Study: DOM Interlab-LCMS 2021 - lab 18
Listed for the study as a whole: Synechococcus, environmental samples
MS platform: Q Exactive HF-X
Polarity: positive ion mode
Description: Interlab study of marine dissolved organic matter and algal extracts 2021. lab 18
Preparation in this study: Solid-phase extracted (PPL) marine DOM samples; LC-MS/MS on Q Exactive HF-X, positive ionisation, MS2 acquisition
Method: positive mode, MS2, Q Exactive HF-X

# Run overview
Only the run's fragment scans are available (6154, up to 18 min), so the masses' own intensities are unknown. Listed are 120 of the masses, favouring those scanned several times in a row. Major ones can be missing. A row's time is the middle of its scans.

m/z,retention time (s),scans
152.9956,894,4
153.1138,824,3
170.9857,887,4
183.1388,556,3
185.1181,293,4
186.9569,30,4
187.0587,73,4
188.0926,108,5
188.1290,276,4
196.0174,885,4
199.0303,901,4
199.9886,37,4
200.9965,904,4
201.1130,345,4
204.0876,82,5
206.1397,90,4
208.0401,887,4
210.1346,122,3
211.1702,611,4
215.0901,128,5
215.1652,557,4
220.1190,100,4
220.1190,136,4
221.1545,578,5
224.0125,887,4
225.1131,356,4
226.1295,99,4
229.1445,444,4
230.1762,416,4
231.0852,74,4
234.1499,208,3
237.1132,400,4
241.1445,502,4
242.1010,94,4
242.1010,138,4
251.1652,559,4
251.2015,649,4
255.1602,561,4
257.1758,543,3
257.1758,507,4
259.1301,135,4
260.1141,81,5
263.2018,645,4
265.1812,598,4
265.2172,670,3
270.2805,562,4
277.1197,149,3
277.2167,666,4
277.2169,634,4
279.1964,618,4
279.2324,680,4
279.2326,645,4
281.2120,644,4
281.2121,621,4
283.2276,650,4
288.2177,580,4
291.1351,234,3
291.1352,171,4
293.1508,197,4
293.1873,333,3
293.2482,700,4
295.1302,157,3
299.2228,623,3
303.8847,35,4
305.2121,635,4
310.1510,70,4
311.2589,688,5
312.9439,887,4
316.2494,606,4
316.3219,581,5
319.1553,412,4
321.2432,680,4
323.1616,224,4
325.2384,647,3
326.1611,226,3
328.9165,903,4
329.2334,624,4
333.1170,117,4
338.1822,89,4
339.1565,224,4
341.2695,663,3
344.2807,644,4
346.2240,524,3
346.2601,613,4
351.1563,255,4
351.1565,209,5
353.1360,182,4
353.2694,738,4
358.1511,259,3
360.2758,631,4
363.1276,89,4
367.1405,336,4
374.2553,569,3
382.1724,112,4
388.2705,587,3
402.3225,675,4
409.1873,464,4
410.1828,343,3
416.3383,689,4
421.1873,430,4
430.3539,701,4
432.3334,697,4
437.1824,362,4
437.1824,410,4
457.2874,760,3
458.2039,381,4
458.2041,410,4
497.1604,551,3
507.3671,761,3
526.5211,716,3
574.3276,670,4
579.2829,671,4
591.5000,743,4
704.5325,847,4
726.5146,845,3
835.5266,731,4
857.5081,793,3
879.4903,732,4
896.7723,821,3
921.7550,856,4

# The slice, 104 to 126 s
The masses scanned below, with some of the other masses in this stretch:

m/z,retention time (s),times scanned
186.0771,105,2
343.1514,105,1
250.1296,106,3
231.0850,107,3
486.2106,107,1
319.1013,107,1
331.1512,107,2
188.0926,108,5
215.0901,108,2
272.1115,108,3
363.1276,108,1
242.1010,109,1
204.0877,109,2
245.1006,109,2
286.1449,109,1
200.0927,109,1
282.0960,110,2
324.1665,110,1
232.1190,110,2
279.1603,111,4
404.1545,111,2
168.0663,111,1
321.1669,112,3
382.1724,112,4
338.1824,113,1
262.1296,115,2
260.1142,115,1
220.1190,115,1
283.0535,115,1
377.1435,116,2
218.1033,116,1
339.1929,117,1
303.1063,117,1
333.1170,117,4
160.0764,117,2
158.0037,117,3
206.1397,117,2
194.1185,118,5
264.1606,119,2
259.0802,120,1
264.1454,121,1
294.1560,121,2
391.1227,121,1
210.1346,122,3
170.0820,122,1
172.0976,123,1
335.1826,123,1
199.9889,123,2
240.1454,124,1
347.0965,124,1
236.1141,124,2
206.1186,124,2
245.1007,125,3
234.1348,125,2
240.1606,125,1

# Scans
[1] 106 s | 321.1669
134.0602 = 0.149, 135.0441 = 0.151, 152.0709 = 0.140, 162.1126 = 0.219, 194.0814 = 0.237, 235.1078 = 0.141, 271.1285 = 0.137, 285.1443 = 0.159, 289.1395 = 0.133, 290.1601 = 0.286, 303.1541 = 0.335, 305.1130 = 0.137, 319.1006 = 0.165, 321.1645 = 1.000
Likely formula C13H24N2O7 ([M+H]+, ion C13H25N2O7+). Estimated probability 0.95.
Annotated peaks:
  134.0602 = C8H8NO+
  135.0441 = C8H7O2+
  152.0709 = C8H10NO2+
  162.1126 = C7H16NO3+
  194.0814 = C10H12NO3+
  235.1078 = C12H15N2O3+
  271.1285 = C12H19N2O5+
  285.1443 = C13H21N2O5+
  289.1395 = C12H21N2O6+
  303.1541 = C13H23N2O6+
  321.1645 = precursor

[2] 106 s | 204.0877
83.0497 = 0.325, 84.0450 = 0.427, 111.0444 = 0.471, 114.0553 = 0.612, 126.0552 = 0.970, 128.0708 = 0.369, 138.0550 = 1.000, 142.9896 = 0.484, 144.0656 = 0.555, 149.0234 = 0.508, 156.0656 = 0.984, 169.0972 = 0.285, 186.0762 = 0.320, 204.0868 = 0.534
Ion formula C8H14NO5+; adduct and structure open. Estimated probability 0.99.
Annotated peaks:
  83.0497 = C5H7O+
  84.0450 = C4H6NO+
  111.0444 = C6H7O2+
  114.0553 = C5H8NO2+
  126.0552 = C6H8NO2+
  128.0708 = C6H10NO2+
  138.0550 = C7H8NO2+
  144.0656 = C6H10NO3+
  156.0656 = C7H10NO3+
  186.0762 = C8H12NO4+
  204.0868 = precursor

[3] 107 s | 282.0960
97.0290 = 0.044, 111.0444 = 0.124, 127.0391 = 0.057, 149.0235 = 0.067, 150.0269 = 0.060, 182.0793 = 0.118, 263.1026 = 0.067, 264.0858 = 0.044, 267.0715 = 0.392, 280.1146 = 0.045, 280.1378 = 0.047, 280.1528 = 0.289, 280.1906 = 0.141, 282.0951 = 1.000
Likely formula C11H17NO6 ([M+Na]+, ion C11H17NNaO6+). Estimated probability 0.90. Likely class: Carboxylic acids and derivatives. This ion alone may not settle the call.
Annotated peaks:
  97.0290 = C5H5O2+
  111.0444 = C6H7O2+
  127.0391 = C6H7O3+
  149.0235 = C8H5O3+
  182.0793 = C7H13NNaO3+
  264.0858 = C11H15NNaO5+
  267.0715 = C10H14NNaO6+•
  282.0951 = precursor

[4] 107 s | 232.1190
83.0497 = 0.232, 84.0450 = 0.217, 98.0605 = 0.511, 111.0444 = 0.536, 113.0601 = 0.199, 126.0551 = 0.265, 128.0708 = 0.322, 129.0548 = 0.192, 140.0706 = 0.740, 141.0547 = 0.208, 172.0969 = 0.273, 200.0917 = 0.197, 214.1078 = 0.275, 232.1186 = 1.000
Ion formula C10H18NO5+; adduct and structure open. Estimated probability 1.00.
Annotated peaks:
  83.0497 = C5H7O+
  84.0450 = C4H6NO+
  98.0605 = C5H8NO+
  111.0444 = C6H7O2+
  113.0601 = C6H9O2+
  126.0551 = C6H8NO2+
  128.0708 = C6H10NO2+
  129.0548 = C6H9O3+
  140.0706 = C7H10NO2+
  141.0547 = C7H9O3+
  172.0969 = C8H14NO3+
  200.0917 = C9H14NO4+
  214.1078 = C10H16NO4+
  232.1186 = precursor

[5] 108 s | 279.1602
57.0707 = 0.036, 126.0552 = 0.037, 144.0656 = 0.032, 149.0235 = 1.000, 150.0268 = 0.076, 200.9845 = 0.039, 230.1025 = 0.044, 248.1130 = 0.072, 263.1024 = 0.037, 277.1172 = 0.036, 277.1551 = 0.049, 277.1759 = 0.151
Likely formula C16H22O4 ([M+H]+, ion C16H23O4+). Estimated probability 0.99. Likely class: Benzene and substituted derivatives.
Chance of each structure for C16H22O4 [M+H]+:
  24% Dibutyl phthalate, CCCCOC(=O)c1ccccc1C(=O)OCCCC
  20% Butyl isobutyl phthalate, CCCCOC(=O)c1ccccc1C(=O)OCC(C)C
  6% Octyl hydrogen phthalate, CCCCCCCCOC(=O)c1ccccc1C(=O)O
  3% Diisobutyl phthalate, CC(C)COC(=O)c1ccccc1C(=O)OCC(C)C
  47% not listed
Annotated peaks:
  149.0235 = C8H5O3+

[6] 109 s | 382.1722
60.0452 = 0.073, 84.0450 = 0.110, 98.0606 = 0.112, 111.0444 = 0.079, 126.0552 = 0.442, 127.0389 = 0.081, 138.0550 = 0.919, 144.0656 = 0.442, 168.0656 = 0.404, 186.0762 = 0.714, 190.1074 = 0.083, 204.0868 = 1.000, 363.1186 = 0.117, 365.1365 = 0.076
Likely formula C15H27NO10 ([M+H]+, ion C15H28NO10+). Estimated probability 0.97. Likely class: Organooxygen compounds.
Annotated peaks:
  60.0452 = C2H6NO+
  84.0450 = C4H6NO+
  98.0606 = C5H8NO+
  111.0444 = C6H7O2+
  126.0552 = C6H8NO2+
  127.0389 = C6H7O3+
  138.0550 = C7H8NO2+
  144.0656 = C6H10NO3+
  168.0656 = C8H10NO3+
  186.0762 = C8H12NO4+
  190.1074 = C8H16NO4+
  204.0868 = C8H14NO5+

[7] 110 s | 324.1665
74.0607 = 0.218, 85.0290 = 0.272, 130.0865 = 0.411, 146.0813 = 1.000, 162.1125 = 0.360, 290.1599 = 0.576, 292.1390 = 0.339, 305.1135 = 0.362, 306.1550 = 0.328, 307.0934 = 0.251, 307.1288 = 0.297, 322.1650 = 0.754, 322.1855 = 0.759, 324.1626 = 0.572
Likely formula C13H25NO8 ([M+H]+, ion C13H26NO8+). Estimated probability 0.92. Likely class: Organooxygen compounds.
Annotated peaks:
  74.0607 = C3H8NO+
  85.0290 = C4H5O2+
  130.0865 = C6H12NO2+
  146.0813 = C6H12NO3+
  162.1125 = C7H16NO3+
  292.1390 = C12H22NO7+
  306.1550 = C13H24NO7+
  324.1626 = precursor

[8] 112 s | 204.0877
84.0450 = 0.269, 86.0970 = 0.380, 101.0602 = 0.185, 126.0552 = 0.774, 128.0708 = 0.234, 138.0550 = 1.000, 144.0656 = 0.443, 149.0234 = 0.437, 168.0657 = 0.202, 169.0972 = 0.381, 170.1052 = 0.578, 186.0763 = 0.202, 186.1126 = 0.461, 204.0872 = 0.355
Ion formula C8H14NO5+; adduct and structure open. Estimated probability 1.00.
Chance of each structure:
  12% N-acetylglucosamine, CC(=O)NC1C(O)OC(CO)C(O)C1O as [M+H-H2O]+
  9% N-Acetyl-D-Mannosamine, CC(=O)NC(C=O)C(O)C(O)C(O)CO as [M+H-H2O]+
  6% CC1=NC2C(O1)OC(CO)C(O)C2O as [M+H]+
  73% not listed
Annotated peaks:
  84.0450 = C4H6NO+
  86.0970 = C5H12N+
  101.0602 = C5H9O2+
  126.0552 = C6H8NO2+
  128.0708 = C6H10NO2+
  138.0550 = C7H8NO2+
  144.0656 = C6H10NO3+
  168.0657 = C8H10NO3+
  186.0763 = C8H12NO4+
  204.0872 = precursor

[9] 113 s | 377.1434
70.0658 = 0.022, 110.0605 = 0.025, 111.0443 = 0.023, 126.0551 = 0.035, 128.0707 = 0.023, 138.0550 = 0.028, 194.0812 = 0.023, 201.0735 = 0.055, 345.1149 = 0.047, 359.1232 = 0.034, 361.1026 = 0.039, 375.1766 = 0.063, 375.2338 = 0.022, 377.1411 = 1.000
Fragments with one fitting formula: 110.0605 C6H8NO+, 70.0658 C4H8N+. Possible markers: 70.0658 (proline immonium). No confident formula. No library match.

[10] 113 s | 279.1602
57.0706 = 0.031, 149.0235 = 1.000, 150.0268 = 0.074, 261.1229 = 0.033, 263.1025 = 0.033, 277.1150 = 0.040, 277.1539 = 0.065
Likely formula C16H22O4 ([M+H]+, ion C16H23O4+). Estimated probability 0.99. Likely class: Benzene and substituted derivatives.
Chance of each structure for C16H22O4 [M+H]+:
  24% Dibutyl phthalate, CCCCOC(=O)c1ccccc1C(=O)OCCCC
  5% Diisobutyl phthalate, CC(C)COC(=O)c1ccccc1C(=O)OCC(C)C
  3% Butyl isobutyl phthalate, CCCCOC(=O)c1ccccc1C(=O)OCC(C)C
  68% not listed
Annotated peaks:
  149.0235 = C8H5O3+

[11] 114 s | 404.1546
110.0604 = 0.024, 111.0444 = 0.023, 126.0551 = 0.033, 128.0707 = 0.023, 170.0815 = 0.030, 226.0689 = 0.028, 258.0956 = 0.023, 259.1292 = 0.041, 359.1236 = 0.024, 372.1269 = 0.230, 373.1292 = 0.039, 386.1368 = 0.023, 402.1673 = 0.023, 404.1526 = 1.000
Elutes with scan 6, and together they fit one molecule, C15H27NO10, as [M+H]+ there and [M+Na]+ here. The ion is then C15H27NNaO10+.
Annotated peaks:
  110.0604 = C6H8NO+
  111.0444 = C6H7O2+
  126.0551 = C6H8NO2+
  128.0707 = C6H10NO2+
  170.0815 = C8H12NO3+
  226.0689 = C8H13NNaO5+
  258.0956 = C9H17NNaO6+
  372.1269 = C14H23NNaO9+
  404.1526 = precursor

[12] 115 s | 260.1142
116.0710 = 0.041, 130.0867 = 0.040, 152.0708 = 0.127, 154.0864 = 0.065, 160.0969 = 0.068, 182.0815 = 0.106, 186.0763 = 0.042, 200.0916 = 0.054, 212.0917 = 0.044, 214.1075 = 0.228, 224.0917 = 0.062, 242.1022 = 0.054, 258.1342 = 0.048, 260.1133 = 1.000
Likely formula C11H17NO6 ([M+H]+, ion C11H18NO6+). Estimated probability 0.92. Likely class: Carboxylic acids and derivatives.
Annotated peaks:
  116.0710 = C5H10NO2+
  130.0867 = C6H12NO2+
  152.0708 = C8H10NO2+
  154.0864 = C8H12NO2+
  160.0969 = C7H14NO3+
  182.0815 = C9H12NO3+
  186.0763 = C8H12NO4+
  200.0916 = C9H14NO4+
  212.0917 = C10H14NO4+
  214.1075 = C10H16NO4+
  224.0917 = C11H14NO4+
  242.1022 = C11H16NO5+
  260.1133 = precursor

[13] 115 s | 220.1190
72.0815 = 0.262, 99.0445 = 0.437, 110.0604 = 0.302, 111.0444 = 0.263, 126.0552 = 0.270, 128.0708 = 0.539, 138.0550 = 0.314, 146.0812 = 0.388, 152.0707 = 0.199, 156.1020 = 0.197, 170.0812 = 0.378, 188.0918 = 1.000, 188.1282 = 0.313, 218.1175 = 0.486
Likely formula C9H17NO5 ([M+H]+, ion C9H18NO5+). Estimated probability 0.96. Likely class: Organooxygen compounds.
Annotated peaks:
  72.0815 = C4H10N+
  99.0445 = C5H7O2+
  110.0604 = C6H8NO+
  111.0444 = C6H7O2+
  126.0552 = C6H8NO2+
  128.0708 = C6H10NO2+
  138.0550 = C7H8NO2+
  146.0812 = C6H12NO3+
  152.0707 = C8H10NO2+
  156.1020 = C8H14NO2+
  170.0812 = C8H12NO3+
  188.0918 = C8H14NO4+

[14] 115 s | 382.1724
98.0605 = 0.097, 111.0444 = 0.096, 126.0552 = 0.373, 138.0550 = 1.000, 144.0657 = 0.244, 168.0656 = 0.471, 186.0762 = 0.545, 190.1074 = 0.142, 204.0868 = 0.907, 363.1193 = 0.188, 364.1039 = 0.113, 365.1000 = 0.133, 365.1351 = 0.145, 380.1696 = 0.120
Likely formula C15H27NO10 ([M+H]+, ion C15H28NO10+). Estimated probability 0.97. Likely class: Organooxygen compounds.
Annotated peaks:
  98.0605 = C5H8NO+
  111.0444 = C6H7O2+
  126.0552 = C6H8NO2+
  138.0550 = C7H8NO2+
  144.0657 = C6H10NO3+
  168.0656 = C8H10NO3+
  186.0762 = C8H12NO4+
  190.1074 = C8H16NO4+
  204.0868 = C8H14NO5+

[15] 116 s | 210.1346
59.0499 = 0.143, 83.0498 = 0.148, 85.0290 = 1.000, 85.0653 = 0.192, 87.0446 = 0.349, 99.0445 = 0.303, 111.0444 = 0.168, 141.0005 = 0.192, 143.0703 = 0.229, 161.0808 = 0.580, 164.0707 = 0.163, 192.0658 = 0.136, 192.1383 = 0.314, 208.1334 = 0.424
Likely formula C8H16O5 ([M+NH4]+, ion C8H20NO5+). Estimated probability 0.96. Likely class: Organooxygen compounds.
Annotated peaks:
  59.0499 = C3H7O+
  83.0498 = C5H7O+
  85.0290 = C4H5O2+
  85.0653 = C5H9O+
  87.0446 = C4H7O2+
  99.0445 = C5H7O2+
  111.0444 = C6H7O2+
  143.0703 = C7H11O3+
  161.0808 = C7H13O4+

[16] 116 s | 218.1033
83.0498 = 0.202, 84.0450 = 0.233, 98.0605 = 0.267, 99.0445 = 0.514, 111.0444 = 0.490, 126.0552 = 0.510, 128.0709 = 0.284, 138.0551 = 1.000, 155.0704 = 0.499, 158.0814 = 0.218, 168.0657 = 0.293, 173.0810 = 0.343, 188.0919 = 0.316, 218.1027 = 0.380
Ion formula C9H16NO5+; adduct and structure open. May be an in-source fragment. Estimated probability 1.00.
Annotated peaks:
  83.0498 = C5H7O+
  84.0450 = C4H6NO+
  98.0605 = C5H8NO+
  99.0445 = C5H7O2+
  111.0444 = C6H7O2+
  126.0552 = C6H8NO2+
  128.0709 = C6H10NO2+
  138.0551 = C7H8NO2+
  155.0704 = C8H11O3+
  158.0814 = C7H12NO3+
  168.0657 = C8H10NO3+
  173.0810 = C8H13O4+
  188.0919 = C8H14NO4+
  218.1027 = precursor

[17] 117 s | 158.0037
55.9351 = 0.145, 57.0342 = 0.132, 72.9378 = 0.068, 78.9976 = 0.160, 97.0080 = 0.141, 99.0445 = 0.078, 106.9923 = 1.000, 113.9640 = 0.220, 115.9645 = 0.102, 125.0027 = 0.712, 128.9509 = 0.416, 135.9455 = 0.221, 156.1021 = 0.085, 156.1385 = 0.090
Likely inorganic or metal-containing ion. A better scan would help confirm this. Estimated probability 0.78.

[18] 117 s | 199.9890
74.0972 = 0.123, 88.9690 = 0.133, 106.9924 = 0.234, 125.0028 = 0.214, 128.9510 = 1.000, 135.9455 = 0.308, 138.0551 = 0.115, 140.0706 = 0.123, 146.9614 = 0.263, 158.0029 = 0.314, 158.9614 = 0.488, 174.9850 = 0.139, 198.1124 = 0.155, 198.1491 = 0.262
Probably not a sample metabolite as such: iron adduct ion, FeC5H8N2O3+. A better scan would help confirm this. Estimated probability 0.92.

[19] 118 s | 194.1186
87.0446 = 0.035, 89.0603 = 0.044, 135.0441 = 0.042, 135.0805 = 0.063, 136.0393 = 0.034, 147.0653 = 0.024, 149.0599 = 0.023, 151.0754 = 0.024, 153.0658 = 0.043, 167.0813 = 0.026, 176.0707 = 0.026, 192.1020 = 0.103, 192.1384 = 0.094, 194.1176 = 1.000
Likely formula C11H15NO2 ([M+H]+, ion C11H16NO2+). Estimated probability 0.88.
Annotated peaks:
  87.0446 = C4H7O2+
  135.0441 = C8H7O2+
  135.0805 = C9H11O+
  136.0393 = C7H6NO2+
  149.0599 = C9H9O2+
  151.0754 = C9H11O2+
  194.1176 = precursor

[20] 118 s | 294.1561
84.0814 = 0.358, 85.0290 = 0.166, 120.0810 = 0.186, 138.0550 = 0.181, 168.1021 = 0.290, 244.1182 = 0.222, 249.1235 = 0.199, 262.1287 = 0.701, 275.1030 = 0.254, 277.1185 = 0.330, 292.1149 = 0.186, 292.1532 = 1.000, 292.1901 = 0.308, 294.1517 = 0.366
Likely formula C12H23NO7 ([M+H]+, ion C12H24NO7+). Estimated probability 0.83.
Annotated peaks:
  84.0814 = C5H10N+
  85.0290 = C4H5O2+
  120.0810 = C8H10N+
  138.0550 = C7H8NO2+
  168.1021 = C9H14NO2+
  244.1182 = C11H18NO5+
  262.1287 = C11H20NO6+

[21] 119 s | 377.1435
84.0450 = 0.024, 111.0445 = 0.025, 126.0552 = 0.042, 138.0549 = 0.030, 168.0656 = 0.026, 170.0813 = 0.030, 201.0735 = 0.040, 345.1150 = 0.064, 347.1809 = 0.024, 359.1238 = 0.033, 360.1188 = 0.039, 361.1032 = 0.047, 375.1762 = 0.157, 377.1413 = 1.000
Fragments with one fitting formula: 111.0445 C6H7O2+, 84.0450 C4H6NO+. Possible markers: 84.0450 (glutamate or glutamine fragment). No confident formula. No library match.

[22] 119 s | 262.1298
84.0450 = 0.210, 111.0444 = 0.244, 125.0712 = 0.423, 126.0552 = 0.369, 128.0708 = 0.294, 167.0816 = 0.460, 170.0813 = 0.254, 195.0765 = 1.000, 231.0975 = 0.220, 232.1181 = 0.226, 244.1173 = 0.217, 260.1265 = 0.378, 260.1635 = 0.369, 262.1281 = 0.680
Best ion formula, uncertain: C11H20NO6+. May be an in-source fragment.

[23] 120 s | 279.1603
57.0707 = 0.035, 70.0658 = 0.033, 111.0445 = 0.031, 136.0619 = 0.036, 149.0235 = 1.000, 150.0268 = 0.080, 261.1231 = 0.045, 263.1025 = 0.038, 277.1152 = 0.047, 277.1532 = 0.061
Likely formula C16H22O4 ([M+H]+, ion C16H23O4+). Estimated probability 0.98. Likely class: Benzene and substituted derivatives.
Chance of each structure for C16H22O4 [M+H]+:
  24% Dibutyl phthalate, CCCCOC(=O)c1ccccc1C(=O)OCCCC
  5% Diisobutyl phthalate, CC(C)COC(=O)c1ccccc1C(=O)OCC(C)C
  3% Butyl isobutyl phthalate, CCCCOC(=O)c1ccccc1C(=O)OCC(C)C
  68% not listed
Annotated peaks:
  149.0235 = C8H5O3+

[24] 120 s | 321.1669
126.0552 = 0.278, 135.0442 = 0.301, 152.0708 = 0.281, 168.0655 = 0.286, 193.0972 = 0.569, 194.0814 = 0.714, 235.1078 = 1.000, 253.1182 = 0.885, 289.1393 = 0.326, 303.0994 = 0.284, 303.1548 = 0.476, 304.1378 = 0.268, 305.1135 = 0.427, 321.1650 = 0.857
Likely formula C13H24N2O7 ([M+H]+, ion C13H25N2O7+). Estimated probability 0.86.
Annotated peaks:
  126.0552 = C6H8NO2+
  135.0442 = C8H7O2+
  152.0708 = C8H10NO2+
  168.0655 = C8H10NO3+
  193.0972 = C10H13N2O2+
  194.0814 = C10H12NO3+
  235.1078 = C12H15N2O3+
  253.1182 = C12H17N2O4+
  289.1393 = C12H21N2O6+
  303.1548 = C13H23N2O6+
  321.1650 = precursor

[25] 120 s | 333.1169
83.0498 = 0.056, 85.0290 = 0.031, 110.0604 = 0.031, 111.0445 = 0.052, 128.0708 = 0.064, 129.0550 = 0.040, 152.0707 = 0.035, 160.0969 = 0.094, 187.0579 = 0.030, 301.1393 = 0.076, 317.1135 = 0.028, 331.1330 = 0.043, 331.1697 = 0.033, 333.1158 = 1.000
Mass differences fit C6H10O4 to 187.0579. Fragments with one fitting formula: 111.0445 C6H7O2+, 110.0604 C6H8NO+, 85.0290 C4H5O2+, 83.0498 C5H7O+. No confident formula. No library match.

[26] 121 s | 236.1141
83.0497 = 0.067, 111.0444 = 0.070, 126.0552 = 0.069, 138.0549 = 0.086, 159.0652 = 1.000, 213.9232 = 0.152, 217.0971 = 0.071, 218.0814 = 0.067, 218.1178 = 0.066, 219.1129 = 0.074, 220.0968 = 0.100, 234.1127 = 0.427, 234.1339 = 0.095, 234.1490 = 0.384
Best ion formula, uncertain: C9H18NO6+. Estimated probability 0.66.
Annotated peaks:
  83.0497 = C5H7O+
  111.0444 = C6H7O2+
  126.0552 = C6H8NO2+
  138.0549 = C7H8NO2+
  159.0652 = C7H11O4+

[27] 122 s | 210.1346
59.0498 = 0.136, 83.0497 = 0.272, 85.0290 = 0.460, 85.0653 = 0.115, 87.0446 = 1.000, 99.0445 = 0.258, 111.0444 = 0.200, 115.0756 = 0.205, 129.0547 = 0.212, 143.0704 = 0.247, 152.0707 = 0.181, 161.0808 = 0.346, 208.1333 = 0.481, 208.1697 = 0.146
Likely formula C8H16O5 ([M+NH4]+, ion C8H20NO5+). Estimated probability 0.95. Likely class: Organooxygen compounds.
Annotated peaks:
  59.0498 = C3H7O+
  83.0497 = C5H7O+
  85.0290 = C4H5O2+
  85.0653 = C5H9O+
  87.0446 = C4H7O2+
  99.0445 = C5H7O2+
  111.0444 = C6H7O2+
  115.0756 = C6H11O2+
  129.0547 = C6H9O3+
  143.0704 = C7H11O3+
  161.0808 = C7H13O4+

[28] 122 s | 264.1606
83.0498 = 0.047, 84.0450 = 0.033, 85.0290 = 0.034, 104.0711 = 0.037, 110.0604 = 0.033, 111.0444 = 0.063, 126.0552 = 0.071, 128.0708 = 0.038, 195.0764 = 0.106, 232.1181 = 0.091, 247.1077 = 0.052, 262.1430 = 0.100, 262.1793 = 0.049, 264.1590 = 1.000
Best ion formula, uncertain: C15H22NO3+.

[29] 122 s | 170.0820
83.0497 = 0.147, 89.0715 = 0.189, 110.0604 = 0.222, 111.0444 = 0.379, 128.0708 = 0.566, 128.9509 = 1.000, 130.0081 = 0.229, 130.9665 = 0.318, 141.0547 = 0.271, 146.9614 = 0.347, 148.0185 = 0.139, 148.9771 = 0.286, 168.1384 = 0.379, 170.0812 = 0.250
Ion formula C8H12NO3+; adduct and structure open.

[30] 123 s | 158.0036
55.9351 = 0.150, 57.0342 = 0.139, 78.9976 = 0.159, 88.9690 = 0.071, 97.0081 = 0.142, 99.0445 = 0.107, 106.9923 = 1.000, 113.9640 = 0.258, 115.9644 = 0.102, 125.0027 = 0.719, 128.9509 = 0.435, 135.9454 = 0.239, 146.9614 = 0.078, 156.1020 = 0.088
Likely inorganic or metal-containing ion. A better scan would help confirm this. Estimated probability 0.78.

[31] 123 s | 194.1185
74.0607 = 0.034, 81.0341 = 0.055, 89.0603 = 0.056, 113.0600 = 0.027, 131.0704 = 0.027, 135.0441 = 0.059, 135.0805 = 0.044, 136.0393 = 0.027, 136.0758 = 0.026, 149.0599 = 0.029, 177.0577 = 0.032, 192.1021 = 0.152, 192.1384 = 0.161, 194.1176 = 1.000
Likely formula C11H15NO2 ([M+H]+, ion C11H16NO2+). Estimated probability 0.88.
Annotated peaks:
  74.0607 = C3H8NO+
  81.0341 = C5H5O+
  113.0600 = C6H9O2+
  135.0441 = C8H7O2+
  135.0805 = C9H11O+
  136.0393 = C7H6NO2+
  136.0758 = C8H10NO+
  149.0599 = C9H9O2+
  194.1176 = precursor

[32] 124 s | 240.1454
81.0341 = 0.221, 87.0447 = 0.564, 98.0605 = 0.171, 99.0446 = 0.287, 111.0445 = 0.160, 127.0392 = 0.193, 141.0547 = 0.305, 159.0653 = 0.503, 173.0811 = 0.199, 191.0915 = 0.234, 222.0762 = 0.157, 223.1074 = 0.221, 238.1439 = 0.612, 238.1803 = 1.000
No confident formula. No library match.

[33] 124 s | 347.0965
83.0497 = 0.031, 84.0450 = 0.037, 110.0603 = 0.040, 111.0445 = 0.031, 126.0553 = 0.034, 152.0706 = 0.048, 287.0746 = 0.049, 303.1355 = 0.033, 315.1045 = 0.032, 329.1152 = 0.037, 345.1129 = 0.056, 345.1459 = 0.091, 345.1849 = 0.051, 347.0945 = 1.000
Mass differences fit C2H4O2 to 287.0746. Fragments with one fitting formula: 111.0445 C6H7O2+, 84.0450 C4H6NO+, 83.0497 C5H7O+. Possible markers: 84.0450 (glutamate or glutamine fragment). No confident formula. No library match.

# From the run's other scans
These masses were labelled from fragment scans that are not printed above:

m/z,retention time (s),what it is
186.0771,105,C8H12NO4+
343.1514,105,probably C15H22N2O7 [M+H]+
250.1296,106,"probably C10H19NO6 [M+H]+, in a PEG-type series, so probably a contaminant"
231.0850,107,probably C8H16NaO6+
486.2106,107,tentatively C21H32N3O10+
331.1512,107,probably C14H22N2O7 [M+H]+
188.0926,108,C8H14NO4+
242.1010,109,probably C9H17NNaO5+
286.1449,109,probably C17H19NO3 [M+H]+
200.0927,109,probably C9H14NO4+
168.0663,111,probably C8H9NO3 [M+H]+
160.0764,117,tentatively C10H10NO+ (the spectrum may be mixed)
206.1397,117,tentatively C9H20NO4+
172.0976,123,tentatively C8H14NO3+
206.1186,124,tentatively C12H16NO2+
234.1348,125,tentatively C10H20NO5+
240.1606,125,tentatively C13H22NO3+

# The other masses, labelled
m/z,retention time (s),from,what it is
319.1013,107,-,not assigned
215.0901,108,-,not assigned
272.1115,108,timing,"probably [M+Na]+ of the molecule that gives 250.1296 (C10H19NO6), in a PEG-type series, so probably a contaminant"
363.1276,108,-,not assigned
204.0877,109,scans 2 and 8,C8H14NO5+
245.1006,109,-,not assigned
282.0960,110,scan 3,probably C11H17NO6 [M+Na]+
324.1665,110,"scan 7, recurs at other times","probably C13H25NO8 [M+H]+ (perhaps background, or a peak's tail)"
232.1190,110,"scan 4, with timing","probably [M+H-H2O]+ of the molecule that gives 250.1296 (C10H19NO6), in a PEG-type series, so probably a contaminant"
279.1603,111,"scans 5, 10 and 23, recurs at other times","probably C16H22O4 [M+H]+ (perhaps background, or a peak's tail)"
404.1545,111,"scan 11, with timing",probably [M+Na]+ of the molecule that gives 382.1724 (C15H27NO10)
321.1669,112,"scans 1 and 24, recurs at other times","probably C13H24N2O7 [M+H]+ (perhaps background, or a peak's tail)"
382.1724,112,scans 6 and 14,probably C15H27NO10 [M+H]+
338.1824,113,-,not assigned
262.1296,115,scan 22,tentatively C11H20NO6+
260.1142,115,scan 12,probably C11H17NO6 [M+H]+
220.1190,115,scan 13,probably C9H17NO5 [M+H]+
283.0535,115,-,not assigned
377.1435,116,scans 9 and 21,not assigned
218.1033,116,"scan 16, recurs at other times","C9H16NO5+ (perhaps background, or a peak's tail)"
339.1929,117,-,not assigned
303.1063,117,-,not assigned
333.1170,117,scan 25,not assigned
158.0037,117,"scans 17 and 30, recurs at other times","probably an inorganic or metal-containing ion (perhaps background, or a peak's tail)"
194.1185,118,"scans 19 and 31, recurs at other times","probably C11H15NO2 [M+H]+ (perhaps background, or a peak's tail)"
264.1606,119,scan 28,tentatively C15H22NO3+
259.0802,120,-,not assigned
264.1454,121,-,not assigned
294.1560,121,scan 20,"probably C12H23NO7 [M+H]+, in a PEG-type series, so probably a contaminant"
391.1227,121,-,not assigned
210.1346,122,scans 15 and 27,probably C8H16O5 [M+NH4]+
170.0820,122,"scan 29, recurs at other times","probably C8H12NO3+ (perhaps background, or a peak's tail)"
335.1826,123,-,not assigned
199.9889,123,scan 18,probably an iron adduct ion
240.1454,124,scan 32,not assigned
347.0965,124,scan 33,not assigned
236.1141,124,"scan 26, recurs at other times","tentatively C9H18NO6+ (perhaps background, or a peak's tail)"
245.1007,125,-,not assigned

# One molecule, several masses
- At 106 s, 3 masses probably come from one molecule, C10H19NO6, in a PEG-type series, so probably a contaminant: 250.1296 [M+H]+, 272.1115 [M+Na]+ and 232.1190 [M+H-H2O]+.
- At 112 s, 2 masses probably come from one molecule, C15H27NO10: 382.1724 [M+H]+ and 404.1545 [M+Na]+.